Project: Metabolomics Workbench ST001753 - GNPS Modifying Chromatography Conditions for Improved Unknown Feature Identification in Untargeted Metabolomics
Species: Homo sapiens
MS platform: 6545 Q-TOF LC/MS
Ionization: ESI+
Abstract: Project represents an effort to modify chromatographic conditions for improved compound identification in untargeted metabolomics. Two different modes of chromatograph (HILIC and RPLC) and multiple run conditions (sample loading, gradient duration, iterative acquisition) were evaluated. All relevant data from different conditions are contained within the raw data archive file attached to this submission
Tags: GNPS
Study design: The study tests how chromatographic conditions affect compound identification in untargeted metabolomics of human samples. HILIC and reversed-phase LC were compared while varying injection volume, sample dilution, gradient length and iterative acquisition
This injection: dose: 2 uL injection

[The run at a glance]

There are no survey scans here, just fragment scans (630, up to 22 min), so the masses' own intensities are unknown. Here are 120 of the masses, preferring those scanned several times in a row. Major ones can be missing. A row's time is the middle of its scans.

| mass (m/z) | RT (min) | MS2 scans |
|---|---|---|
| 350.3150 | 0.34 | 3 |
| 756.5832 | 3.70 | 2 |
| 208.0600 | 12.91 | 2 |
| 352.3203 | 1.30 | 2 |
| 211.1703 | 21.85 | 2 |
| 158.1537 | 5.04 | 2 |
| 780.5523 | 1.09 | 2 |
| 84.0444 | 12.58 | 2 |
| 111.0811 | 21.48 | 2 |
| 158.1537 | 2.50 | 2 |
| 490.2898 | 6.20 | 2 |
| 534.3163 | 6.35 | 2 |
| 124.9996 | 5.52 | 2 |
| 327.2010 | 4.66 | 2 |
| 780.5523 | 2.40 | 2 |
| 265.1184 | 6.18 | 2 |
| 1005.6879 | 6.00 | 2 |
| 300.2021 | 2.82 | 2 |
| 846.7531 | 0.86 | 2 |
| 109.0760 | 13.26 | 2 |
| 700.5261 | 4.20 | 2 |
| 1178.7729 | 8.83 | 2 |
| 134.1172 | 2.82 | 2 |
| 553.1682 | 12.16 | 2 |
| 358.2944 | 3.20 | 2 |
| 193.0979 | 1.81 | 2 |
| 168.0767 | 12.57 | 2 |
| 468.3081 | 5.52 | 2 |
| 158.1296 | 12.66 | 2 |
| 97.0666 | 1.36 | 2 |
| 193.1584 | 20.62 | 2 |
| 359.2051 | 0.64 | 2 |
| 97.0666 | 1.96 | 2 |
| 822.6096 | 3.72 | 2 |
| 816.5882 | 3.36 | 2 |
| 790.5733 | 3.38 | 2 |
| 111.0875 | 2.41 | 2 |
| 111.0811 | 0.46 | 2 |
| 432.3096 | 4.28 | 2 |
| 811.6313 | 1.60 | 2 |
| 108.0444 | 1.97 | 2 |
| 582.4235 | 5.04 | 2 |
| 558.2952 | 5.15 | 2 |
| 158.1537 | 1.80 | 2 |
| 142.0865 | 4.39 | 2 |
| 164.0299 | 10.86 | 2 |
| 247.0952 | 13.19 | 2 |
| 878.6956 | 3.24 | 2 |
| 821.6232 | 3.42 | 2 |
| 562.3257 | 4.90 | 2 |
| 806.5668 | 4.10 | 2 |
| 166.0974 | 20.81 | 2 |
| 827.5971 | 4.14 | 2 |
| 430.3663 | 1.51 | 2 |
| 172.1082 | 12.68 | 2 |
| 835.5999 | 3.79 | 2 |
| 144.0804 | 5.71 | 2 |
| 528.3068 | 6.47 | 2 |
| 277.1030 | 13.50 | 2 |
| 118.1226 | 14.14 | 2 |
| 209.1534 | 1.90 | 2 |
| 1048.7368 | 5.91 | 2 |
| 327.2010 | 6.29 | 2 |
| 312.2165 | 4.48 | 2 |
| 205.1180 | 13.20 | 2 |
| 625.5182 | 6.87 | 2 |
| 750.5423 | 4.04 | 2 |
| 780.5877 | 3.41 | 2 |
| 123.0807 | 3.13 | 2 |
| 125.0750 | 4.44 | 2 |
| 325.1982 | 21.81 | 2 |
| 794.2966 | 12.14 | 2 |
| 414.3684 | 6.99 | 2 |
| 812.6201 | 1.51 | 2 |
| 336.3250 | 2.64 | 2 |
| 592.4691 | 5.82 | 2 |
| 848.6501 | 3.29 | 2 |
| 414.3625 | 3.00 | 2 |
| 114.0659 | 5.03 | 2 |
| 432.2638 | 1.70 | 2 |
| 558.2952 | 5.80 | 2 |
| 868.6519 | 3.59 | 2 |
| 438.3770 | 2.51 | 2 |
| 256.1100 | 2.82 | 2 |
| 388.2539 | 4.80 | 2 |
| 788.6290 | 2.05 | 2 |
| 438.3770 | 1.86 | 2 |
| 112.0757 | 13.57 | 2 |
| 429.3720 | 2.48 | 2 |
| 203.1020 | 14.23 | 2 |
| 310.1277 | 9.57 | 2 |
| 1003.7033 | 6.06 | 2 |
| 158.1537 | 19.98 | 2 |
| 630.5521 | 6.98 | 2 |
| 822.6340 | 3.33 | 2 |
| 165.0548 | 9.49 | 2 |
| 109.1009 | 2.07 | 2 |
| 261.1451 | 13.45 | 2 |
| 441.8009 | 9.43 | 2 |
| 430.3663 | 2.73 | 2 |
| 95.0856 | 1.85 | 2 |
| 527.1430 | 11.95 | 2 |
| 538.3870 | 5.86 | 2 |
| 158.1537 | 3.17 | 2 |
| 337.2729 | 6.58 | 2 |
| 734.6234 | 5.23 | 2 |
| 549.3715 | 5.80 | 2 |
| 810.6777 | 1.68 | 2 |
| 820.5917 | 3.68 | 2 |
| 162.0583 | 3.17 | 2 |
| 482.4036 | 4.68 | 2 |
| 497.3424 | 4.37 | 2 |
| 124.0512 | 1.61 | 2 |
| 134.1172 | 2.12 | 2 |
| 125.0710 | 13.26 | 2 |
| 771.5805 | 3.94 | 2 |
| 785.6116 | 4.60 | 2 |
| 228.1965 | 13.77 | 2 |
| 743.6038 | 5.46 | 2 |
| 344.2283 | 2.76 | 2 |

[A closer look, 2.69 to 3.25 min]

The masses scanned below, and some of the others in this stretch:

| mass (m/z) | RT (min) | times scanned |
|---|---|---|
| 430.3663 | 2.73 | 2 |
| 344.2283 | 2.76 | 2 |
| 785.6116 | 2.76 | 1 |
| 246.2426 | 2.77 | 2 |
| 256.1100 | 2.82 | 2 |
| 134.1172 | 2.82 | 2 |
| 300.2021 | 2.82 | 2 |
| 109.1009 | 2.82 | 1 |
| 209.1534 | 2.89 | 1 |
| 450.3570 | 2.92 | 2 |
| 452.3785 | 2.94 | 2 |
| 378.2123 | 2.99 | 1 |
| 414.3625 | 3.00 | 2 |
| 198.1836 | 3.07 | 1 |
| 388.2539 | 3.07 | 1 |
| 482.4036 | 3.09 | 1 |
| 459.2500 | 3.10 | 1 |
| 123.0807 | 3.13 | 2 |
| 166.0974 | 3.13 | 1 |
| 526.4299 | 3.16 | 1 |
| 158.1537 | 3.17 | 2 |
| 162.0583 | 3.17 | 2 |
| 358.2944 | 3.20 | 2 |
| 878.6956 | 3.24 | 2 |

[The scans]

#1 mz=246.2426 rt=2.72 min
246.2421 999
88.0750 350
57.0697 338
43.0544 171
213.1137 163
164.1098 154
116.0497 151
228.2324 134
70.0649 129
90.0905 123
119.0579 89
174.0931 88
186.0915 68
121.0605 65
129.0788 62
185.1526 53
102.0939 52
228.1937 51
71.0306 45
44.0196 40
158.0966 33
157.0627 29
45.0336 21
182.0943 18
Ion formula C14H32NO2+; adduct and structure open. (p = 0.91).
Peaks:
- m/z 43.0544 C3H7+
- m/z 45.0336 C2H5O+
- m/z 57.0697 C4H9+ (C10H23NO2 lost)
- m/z 70.0649 C4H8N+
- m/z 88.0750 C4H10NO+ (C10H22O lost)
- m/z 90.0905 C4H12NO+ (C10H20O lost)
- m/z 228.2324 C14H30NO+ (H2O lost)
- m/z 246.2421 C14H32NO2+ precursor

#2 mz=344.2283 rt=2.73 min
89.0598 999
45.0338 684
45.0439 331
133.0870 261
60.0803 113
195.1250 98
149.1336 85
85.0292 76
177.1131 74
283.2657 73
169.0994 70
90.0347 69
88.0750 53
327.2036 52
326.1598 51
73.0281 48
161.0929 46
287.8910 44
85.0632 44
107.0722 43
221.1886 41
[M+NH4]+ of C14H30O8: heptaethylene glycol, OCCOCCOCCOCCOCCOCCOCCO, or an isomer much like it. (p = 0.93). Class: Organooxygen compounds.
Peaks:
- m/z 45.0338 C2H5O+
- m/z 73.0281 C3H5O2+
- m/z 85.0292 C4H5O2+
- m/z 89.0598 C4H9O2+
- m/z 177.1131 C8H17O4+
Candidates for C14H30O8 [M+NH4]+, with the chance of each:
- 46% heptaethylene glycol, OCCOCCOCCOCCOCCOCCOCCO
- 54% none of these

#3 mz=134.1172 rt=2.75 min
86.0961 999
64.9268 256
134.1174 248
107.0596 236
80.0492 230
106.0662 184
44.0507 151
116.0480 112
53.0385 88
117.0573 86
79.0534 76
Ion formula C6H16NO2+; adduct and structure open. A better scan would help confirm this.

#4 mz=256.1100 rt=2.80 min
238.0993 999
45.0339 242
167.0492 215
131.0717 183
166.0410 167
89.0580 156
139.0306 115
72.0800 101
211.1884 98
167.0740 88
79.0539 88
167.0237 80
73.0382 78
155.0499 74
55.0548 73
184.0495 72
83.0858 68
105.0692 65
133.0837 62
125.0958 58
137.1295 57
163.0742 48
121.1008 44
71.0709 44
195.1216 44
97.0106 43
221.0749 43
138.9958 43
Formula C13H18ClNO2, ion [M+H]+. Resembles Radafaxine (CC1NC(C)(C)COC1(O)c1cccc(Cl)c1) but not peak for peak; possibly an isomer. Could also be hydroxybupropion (CC(NC(C)(C)CO)C(=O)c1cccc(Cl)c1).
Peaks:
- m/z 55.0548 C4H7+
- m/z 72.0800 C4H10N+ (C9H9ClO2 lost)
- m/z 131.0717 C9H9N+•
- m/z 139.0306 C8H8Cl+ (C5H11NO2 lost)
- m/z 166.0410 C9H9ClN+ (C4H10O2 lost)
- m/z 167.0492 C9H10ClN+•
- m/z 238.0993 C13H17ClNO+ (H2O lost)

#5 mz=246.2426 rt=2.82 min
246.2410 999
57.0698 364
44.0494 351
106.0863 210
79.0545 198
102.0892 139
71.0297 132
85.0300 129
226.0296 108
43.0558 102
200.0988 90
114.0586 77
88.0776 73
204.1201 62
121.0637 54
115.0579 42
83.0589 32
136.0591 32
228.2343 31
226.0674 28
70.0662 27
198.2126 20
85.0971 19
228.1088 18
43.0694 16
Ion formula C14H32NO2+; adduct and structure open. (p = 0.97).
Peaks:
- m/z 44.0494 C2H6N+
- m/z 57.0698 C4H9+ (C10H23NO2 lost)
- m/z 70.0662 C4H8N+
- m/z 79.0545 C6H7+
- m/z 106.0863 C4H12NO2+ (C10H20 lost)
- m/z 246.2410 C14H32NO2+ precursor
Candidates, with the chance of each:
- 10% Myristic acid, CCCCCCCCCCCCCC(=O)O as [M+NH4]+
- 9% 2-[decyl(2-hydroxyethyl)amino]ethanol, CCCCCCCCCCN(CCO)CCO as [M+H]+
- 81% none of these

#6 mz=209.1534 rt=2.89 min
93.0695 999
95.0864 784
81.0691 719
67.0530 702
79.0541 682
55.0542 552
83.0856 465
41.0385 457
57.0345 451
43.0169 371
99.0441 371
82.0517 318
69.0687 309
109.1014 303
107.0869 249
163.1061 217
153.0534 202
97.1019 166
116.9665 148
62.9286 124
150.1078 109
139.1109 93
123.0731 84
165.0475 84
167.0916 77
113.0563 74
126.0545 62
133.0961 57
Ion formula C13H21O2+; adduct and structure open. (p = 0.99).
Peaks:
- m/z 41.0385 C3H5+ (C10H16O2 lost)
- m/z 43.0169 C2H3O+ (C11H18O lost)
- m/z 55.0542 C4H7+ (C9H14O2 lost)
- m/z 57.0345 C3H5O+ (C10H16O lost)
- m/z 67.0530 C5H7+ (C8H14O2 lost)
- m/z 69.0687 C5H9+ (C8H12O2 lost)
- m/z 79.0541 C6H7+ (C7H14O2 lost)
- m/z 81.0691 C6H9+ (C7H12O2 lost)
- m/z 83.0856 C6H11+ (C7H10O2 lost)
- m/z 93.0695 C7H9+ (C6H12O2 lost)
- m/z 95.0864 C7H11+ (C6H10O2 lost)
- m/z 97.1019 C7H13+ (C6H8O2 lost)
- m/z 99.0441 C5H7O2+ (C8H14 lost)
- m/z 109.1014 C8H13+ (C5H8O2 lost)
- m/z 139.1109 C9H15O+ (C4H6O lost)

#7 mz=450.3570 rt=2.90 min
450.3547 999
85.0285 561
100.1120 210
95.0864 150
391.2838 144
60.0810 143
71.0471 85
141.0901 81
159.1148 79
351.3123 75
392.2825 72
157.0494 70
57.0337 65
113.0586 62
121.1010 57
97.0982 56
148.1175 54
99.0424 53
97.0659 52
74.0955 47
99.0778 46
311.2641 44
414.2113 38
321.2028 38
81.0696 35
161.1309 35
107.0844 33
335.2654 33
Fragments are those of a acylcarnitine. Mass fits CAR 20:3, C27H47NO4, as [M+H]+.
Peaks:
- m/z 57.0337 C3H5O+
- m/z 60.0810 C3H10N+
- m/z 74.0955 C4H12N+
- m/z 81.0696 C6H9+
- m/z 85.0285 C4H5O2+
- m/z 95.0864 C7H11+
- m/z 97.0659 C6H9O+
- m/z 100.1120 C6H14N+
- m/z 107.0844 C8H11+
- m/z 113.0586 C6H9O2+
- m/z 121.1010 C9H13+
- m/z 141.0901 C8H13O2+
- m/z 157.0494 C7H9O4+
- m/z 391.2838 C24H39O4+ (C3H9N lost)
- m/z 450.3547 C27H48NO4+ precursor

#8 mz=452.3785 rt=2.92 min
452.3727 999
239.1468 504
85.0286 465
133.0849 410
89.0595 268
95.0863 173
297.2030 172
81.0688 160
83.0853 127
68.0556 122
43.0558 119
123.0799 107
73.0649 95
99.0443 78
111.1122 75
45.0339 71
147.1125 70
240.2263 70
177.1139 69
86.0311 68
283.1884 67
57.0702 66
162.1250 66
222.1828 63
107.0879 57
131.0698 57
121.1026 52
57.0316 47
By mass alone: 95.0863 C7H11+, 89.0595 C4H9O2+, 85.0286 C4H5O2+, 83.0853 C6H11+, 57.0702 C4H9+, 45.0339 C2H5O+. Commonly read as 89.0595 (polyethylene glycol unit), though other structures fit. Formula: undetermined. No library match.

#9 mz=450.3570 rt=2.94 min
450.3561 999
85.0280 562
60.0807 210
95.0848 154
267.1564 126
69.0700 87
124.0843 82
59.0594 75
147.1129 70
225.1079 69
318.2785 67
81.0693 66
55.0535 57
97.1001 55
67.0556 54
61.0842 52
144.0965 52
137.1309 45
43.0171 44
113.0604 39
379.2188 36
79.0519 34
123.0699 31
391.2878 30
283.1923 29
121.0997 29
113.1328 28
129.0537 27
Level 3: CAR 20:3 | C27H47NO4 | [M+H]+. Double-bond position and branching are not determined.
Peaks:
- m/z 43.0171 C2H3O+
- m/z 55.0535 C4H7+
- m/z 60.0807 C3H10N+
- m/z 69.0700 C5H9+
- m/z 81.0693 C6H9+
- m/z 85.0280 C4H5O2+
- m/z 95.0848 C7H11+
- m/z 97.1001 C7H13+
- m/z 113.0604 C6H9O2+
- m/z 113.1328 C8H17+
- m/z 129.0537 C6H9O3+
- m/z 318.2785 C21H36NO+ (C6H12O3 lost)
- m/z 450.3561 C27H48NO4+ precursor

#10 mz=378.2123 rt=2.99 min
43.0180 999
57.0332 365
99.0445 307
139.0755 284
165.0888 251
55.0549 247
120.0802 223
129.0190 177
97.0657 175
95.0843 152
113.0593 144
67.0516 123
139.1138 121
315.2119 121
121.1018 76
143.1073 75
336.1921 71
Ion formula probably C17H32NO8+. This spectrum alone may not be enough to confirm it. (p = 0.59).
Peaks:
- m/z 43.0180 C2H3O+
- m/z 55.0549 C4H7+
- m/z 57.0332 C3H5O+
- m/z 95.0843 C7H11+
- m/z 97.0657 C6H9O+
- m/z 99.0445 C5H7O2+
- m/z 113.0593 C6H9O2+
- m/z 121.1018 C9H13+
- m/z 129.0190 C5H5O4+
- m/z 139.0755 C8H11O2+
- m/z 143.1073 C8H15O2+

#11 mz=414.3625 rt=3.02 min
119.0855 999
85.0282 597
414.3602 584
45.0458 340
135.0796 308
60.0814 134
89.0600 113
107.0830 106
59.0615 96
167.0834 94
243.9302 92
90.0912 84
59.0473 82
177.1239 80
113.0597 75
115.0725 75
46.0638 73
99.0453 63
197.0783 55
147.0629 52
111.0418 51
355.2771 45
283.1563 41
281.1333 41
By mass alone: 119.0855 C9H11+, 90.0912 C4H12NO+, 89.0600 C4H9O2+, 85.0282 C4H5O2+, 60.0814 C3H10N+, 59.0615 C2H7N2+. Commonly read as 85.0282 (the acylcarnitine marker), though other structures fit. Formula: undetermined. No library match.

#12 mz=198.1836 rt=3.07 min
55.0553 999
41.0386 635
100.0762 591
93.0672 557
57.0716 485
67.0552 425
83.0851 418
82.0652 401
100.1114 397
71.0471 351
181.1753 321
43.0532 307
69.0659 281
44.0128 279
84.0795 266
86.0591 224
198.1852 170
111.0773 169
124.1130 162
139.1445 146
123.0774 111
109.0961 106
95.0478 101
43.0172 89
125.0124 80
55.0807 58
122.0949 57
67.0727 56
By mass alone: 124.1130 C8H14N+, 100.1114 C6H14N+, 86.0591 C4H8NO+, 84.0795 C5H10N+, 83.0851 C6H11+, 82.0652 C5H8N+, 43.0532 C3H7+, 43.0172 C2H3O+, 41.0386 C3H5+. Commonly read as 84.0795 (lysine or pipecolate immonium), though other structures fit. Formula: undetermined. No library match.

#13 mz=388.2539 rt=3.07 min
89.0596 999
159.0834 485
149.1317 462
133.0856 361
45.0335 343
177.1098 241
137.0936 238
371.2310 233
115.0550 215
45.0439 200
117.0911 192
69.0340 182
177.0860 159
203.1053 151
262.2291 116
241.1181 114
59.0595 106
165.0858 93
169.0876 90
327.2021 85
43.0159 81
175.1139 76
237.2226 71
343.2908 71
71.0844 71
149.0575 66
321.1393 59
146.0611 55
[M+NH4]+ of C16H34O9, probably Octaethylene glycol, OCCOCCOCCOCCOCCOCCOCCOCCO. (p = 0.82).
Peaks:
- m/z 45.0335 C2H5O+
- m/z 69.0340 C4H5O+
- m/z 71.0844 C5H11+
- m/z 89.0596 C4H9O2+ (*CCOCCO)
- m/z 115.0550 C9H7+
- m/z 117.0911 C6H13O2+
- m/z 133.0856 C6H13O3+ (*CCOCCOCCO)
- m/z 149.1317 C11H17+
- m/z 203.1053 C13H15O2+
- m/z 327.2021 C14H31O8+ (*OCCOCCOCCOCCOCCOCCOCCO)
Candidates for C16H34O9 [M+NH4]+, with the chance of each:
- 82% Octaethylene glycol, OCCOCCOCCOCCOCCOCCOCCOCCO
- 18% none of these

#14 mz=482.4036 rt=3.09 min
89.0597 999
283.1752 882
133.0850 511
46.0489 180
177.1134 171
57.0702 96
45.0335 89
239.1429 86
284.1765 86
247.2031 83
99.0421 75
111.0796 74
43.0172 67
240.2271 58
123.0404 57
C25H56NO7+; most likely C25H52O7 as [M+NH4]+. No structure assigned. (p = 0.80).
Peaks:
- m/z 43.0172 C2H3O+
- m/z 45.0335 C2H5O+
- m/z 57.0702 C4H9+
- m/z 111.0796 C7H11O+
- m/z 283.1752 C12H27O7+ (C13H29N lost)
Candidates for C25H52O7 [M+NH4]+, with the chance of each:
- 13% CCCCCCCCCCCCCOCCOCCOCCOCCOCCOCCO
- 7% CCCCCCCCCCCC(C)OCCOCCOCCOCCOCCOCCO (in silico)
- 80% none of these

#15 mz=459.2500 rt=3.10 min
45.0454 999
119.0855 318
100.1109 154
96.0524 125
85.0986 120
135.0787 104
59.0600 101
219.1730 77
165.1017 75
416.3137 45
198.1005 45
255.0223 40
By mass alone: 119.0855 C9H11+, 100.1109 C6H14N+, 59.0600 C2H7N2+. Formula: undetermined. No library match.

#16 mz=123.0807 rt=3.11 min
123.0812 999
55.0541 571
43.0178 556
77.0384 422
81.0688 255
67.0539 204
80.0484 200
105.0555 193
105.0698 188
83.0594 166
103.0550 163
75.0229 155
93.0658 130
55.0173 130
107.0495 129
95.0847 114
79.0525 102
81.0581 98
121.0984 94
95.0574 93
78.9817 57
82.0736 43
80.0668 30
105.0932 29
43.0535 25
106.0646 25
Ion formula C8H11O+; adduct and structure open. Possibly formed in the source. (p = 0.99).
Peaks:
- m/z 43.0178 C2H3O+ (C6H8 lost)
- m/z 43.0535 C3H7+ (C5H4O lost)
- m/z 55.0173 C3H3O+ (C5H8 lost)
- m/z 55.0541 C4H7+ (C4H4O lost)
- m/z 67.0539 C5H7+ (C3H4O lost)
- m/z 77.0384 C6H5+ (C2H6O lost)
- m/z 81.0688 C6H9+ (C2H2O lost)
- m/z 95.0847 C7H11+ (CO lost)
- m/z 105.0698 C8H9+ (H2O lost)
- m/z 107.0495 C7H7O+ (CH4 lost)
- m/z 123.0812 C8H11O+ precursor

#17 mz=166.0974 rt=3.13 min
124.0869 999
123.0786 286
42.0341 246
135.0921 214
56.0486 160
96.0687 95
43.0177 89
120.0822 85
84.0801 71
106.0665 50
C8H12N3O+; most likely C8H11N3O as [M+H]+. No structure assigned. (p = 0.84).
Peaks:
- m/z 42.0341 C2H4N+ (C6H8N2O lost)
- m/z 43.0177 C2H3O+ (C6H9N3 lost)
- m/z 56.0486 C3H6N+ (C5H6N2O lost)
- m/z 84.0801 C5H10N+ (C3H2N2O lost)
- m/z 123.0786 C6H9N3+•
- m/z 124.0869 C6H10N3+ (C2H2O lost)

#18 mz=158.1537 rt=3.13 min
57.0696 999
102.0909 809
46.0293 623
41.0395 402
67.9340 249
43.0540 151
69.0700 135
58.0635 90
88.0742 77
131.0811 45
C9H20NO+; most likely C9H19NO as [M+H]+. No structure assigned. (p = 0.97). Class: Carboxylic acids and derivatives.
Peaks:
- m/z 41.0395 C3H5+ (C6H15NO lost)
- m/z 43.0540 C3H7+ (C6H13NO lost)
- m/z 46.0293 CH4NO+ (C8H16 lost)
- m/z 57.0696 C4H9+ (C5H11NO lost)
- m/z 69.0700 C5H9+ (C4H11NO lost)
- m/z 102.0909 C5H12NO+ (C4H8 lost)

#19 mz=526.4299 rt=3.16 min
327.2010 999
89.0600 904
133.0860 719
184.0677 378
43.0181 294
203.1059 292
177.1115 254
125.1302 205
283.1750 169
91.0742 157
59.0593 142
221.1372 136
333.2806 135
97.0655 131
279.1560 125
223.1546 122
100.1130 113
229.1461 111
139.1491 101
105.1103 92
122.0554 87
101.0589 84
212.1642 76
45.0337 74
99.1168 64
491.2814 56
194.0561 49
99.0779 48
By mass alone: 139.1491 C10H19+, 100.1130 C6H14N+, 99.1168 C7H15+, 97.0655 C6H9O+, 91.0742 C4H11O2+, 89.0600 C4H9O2+, 59.0593 C2H7N2+, 45.0337 C2H5O+, 43.0181 C2H3O+. Commonly read as 89.0600 (polyethylene glycol unit), though other structures fit. Formula: undetermined. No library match.

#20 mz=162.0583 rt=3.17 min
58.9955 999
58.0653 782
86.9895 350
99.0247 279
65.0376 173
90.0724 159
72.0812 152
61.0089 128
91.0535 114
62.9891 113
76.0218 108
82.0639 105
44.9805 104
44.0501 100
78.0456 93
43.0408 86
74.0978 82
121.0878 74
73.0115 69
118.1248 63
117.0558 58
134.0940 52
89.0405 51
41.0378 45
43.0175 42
C6H12NO2S+; most likely C6H11NO2S as [M+H]+. No structure assigned. (p = 0.92).
Peaks:
- m/z 41.0378 C3H5+ (C3H7NO2S lost)
- m/z 43.0175 C2H3O+ (C4H9NOS lost)
- m/z 44.0501 C2H6N+ (C4H6O2S lost)
- m/z 44.9805 CHS+ (C5H11NO2 lost)
- m/z 58.0653 C3H8N+ (C3H4O2S lost)
- m/z 58.9955 C2H3S+ (C4H9NO2 lost)
- m/z 62.9891 CH3OS+ (C5H9NO lost)
- m/z 65.0376 C5H5+
- m/z 72.0812 C4H10N+ (C2H2O2S lost)
- m/z 73.0115 C3H5S+ (C3H7NO2 lost)
- m/z 76.0218 C2H6NS+ (C4H6O2 lost)
- m/z 82.0639 C5H8N+ (CH4O2S lost)
- m/z 86.9895 C3H3OS+ (C3H9NO lost)
Candidates for C6H11NO2S [M+H]+, with the chance of each:
- 29% CC1(C)NC(C(=O)O)CS1
- 24% 2-ethyl-1,3-thiazolidine-4-carboxylic acid, CCC1NC(C(=O)O)CS1
- 4% 6-methylthiomorpholine-3-carboxylic acid, CC1CNC(C(=O)O)CS1
- 43% none of these

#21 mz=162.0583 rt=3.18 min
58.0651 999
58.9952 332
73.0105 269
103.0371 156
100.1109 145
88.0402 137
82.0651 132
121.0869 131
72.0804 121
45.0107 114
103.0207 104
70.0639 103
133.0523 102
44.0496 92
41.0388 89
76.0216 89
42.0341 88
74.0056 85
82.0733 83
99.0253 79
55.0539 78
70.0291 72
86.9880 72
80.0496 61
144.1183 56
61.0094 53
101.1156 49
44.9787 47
C6H12NO2S+; most likely C6H11NO2S as [M+H]+. No structure assigned. (p = 0.97). Class: Carboxylic acids and derivatives.
Peaks:
- m/z 41.0388 C3H5+ (C3H7NO2S lost)
- m/z 42.0341 C2H4N+ (C4H8O2S lost)
- m/z 44.0496 C2H6N+ (C4H6O2S lost)
- m/z 44.9787 CHS+ (C5H11NO2 lost)
- m/z 55.0539 C4H7+ (C2H5NO2S lost)
- m/z 58.0651 C3H8N+ (C3H4O2S lost)
- m/z 58.9952 C2H3S+ (C4H9NO2 lost)
- m/z 61.0094 C2H5S+ (C4H7NO2 lost)
- m/z 70.0291 C3H4NO+ (C3H8OS lost)
- m/z 70.0639 C4H8N+ (C2H4O2S lost)
- m/z 72.0804 C4H10N+ (C2H2O2S lost)
- m/z 73.0105 C3H5S+ (C3H7NO2 lost)
- m/z 74.0056 C2H4NS+ (C4H8O2 lost)
- m/z 76.0216 C2H6NS+ (C4H6O2 lost)
- m/z 80.0496 C5H6N+
- m/z 82.0651 C5H8N+ (CH4O2S lost)
- m/z 88.0402 C3H6NO2+ (C3H6S lost)
- m/z 99.0253 C5H7S+ (CH5NO2 lost)
- m/z 103.0207 C4H7OS+ (C2H5NO lost)
Candidates for C6H11NO2S [M+H]+, with the chance of each:
- 21% CC1(C)NC(C(=O)O)CS1
- 7% 2-ethyl-1,3-thiazolidine-4-carboxylic acid, CCC1NC(C(=O)O)CS1
- 4% 6-methylthiomorpholine-3-carboxylic acid, CC1CNC(C(=O)O)CS1
- 68% none of these

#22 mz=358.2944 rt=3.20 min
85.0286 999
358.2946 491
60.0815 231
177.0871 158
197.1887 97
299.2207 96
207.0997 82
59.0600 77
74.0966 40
CAR 13:0, C20H39NO4, [M+H]+; acylcarnitine by its class-specific fragments. Branching and the place of the chain on the backbone are not determined.
Peaks:
- m/z 60.0815 C3H10N+
- m/z 74.0966 C4H12N+
- m/z 85.0286 C4H5O2+
- m/z 197.1887 C13H25O+ (C7H15NO3 lost)
- m/z 299.2207 C17H31O4+ (C3H9N lost)
- m/z 358.2946 C20H40NO4+ precursor

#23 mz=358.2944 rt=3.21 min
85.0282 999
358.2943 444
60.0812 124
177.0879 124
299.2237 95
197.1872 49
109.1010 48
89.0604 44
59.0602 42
acylcarnitine; CAR 13:0; C20H39NO4; [M+H]+. The spectrum gives chain length, not branching or attachment site.
Peaks:
- m/z 60.0812 C3H10N+
- m/z 85.0282 C4H5O2+
- m/z 109.1010 C8H13+
- m/z 358.2943 C20H40NO4+ precursor

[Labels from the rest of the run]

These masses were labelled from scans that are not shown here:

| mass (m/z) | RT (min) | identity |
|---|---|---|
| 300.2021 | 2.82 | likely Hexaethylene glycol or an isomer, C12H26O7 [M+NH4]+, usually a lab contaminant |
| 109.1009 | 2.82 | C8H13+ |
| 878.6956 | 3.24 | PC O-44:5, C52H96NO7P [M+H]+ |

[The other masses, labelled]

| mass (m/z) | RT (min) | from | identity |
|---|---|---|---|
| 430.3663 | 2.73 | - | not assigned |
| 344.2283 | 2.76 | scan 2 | heptaethylene glycol or an isomer, C14H30O8 [M+NH4]+, usually a lab contaminant |
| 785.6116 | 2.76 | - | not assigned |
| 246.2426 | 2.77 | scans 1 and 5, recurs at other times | C14H32NO2+ (perhaps background, or a peak's tail) |
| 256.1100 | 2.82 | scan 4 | tentatively Radafaxine or an isomer, C13H18ClNO2 [M+H]+ |
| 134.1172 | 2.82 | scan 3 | probably C6H16NO2+ |
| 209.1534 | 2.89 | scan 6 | C13H21O2+ |
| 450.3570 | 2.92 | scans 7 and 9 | CAR 20:3, C27H47NO4 [M+H]+ |
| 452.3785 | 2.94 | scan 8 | not assigned |
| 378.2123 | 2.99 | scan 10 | tentatively C17H32NO8+ |
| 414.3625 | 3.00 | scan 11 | not assigned |
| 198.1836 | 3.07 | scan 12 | not assigned |
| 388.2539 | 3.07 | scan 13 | likely Octaethylene glycol, C16H34O9 [M+NH4]+, usually a lab contaminant |
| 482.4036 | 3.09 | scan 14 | probably C25H52O7 [M+NH4]+ |
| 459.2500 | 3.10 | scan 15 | not assigned |
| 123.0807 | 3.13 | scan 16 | C8H11O+ |
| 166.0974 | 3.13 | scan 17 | probably C8H11N3O [M+H]+ |
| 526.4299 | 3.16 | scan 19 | not assigned |
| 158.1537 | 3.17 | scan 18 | probably C9H19NO [M+H]+ |
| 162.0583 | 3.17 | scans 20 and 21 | probably C6H11NO2S [M+H]+ |
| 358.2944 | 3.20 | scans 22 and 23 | CAR 13:0, C20H39NO4 [M+H]+ |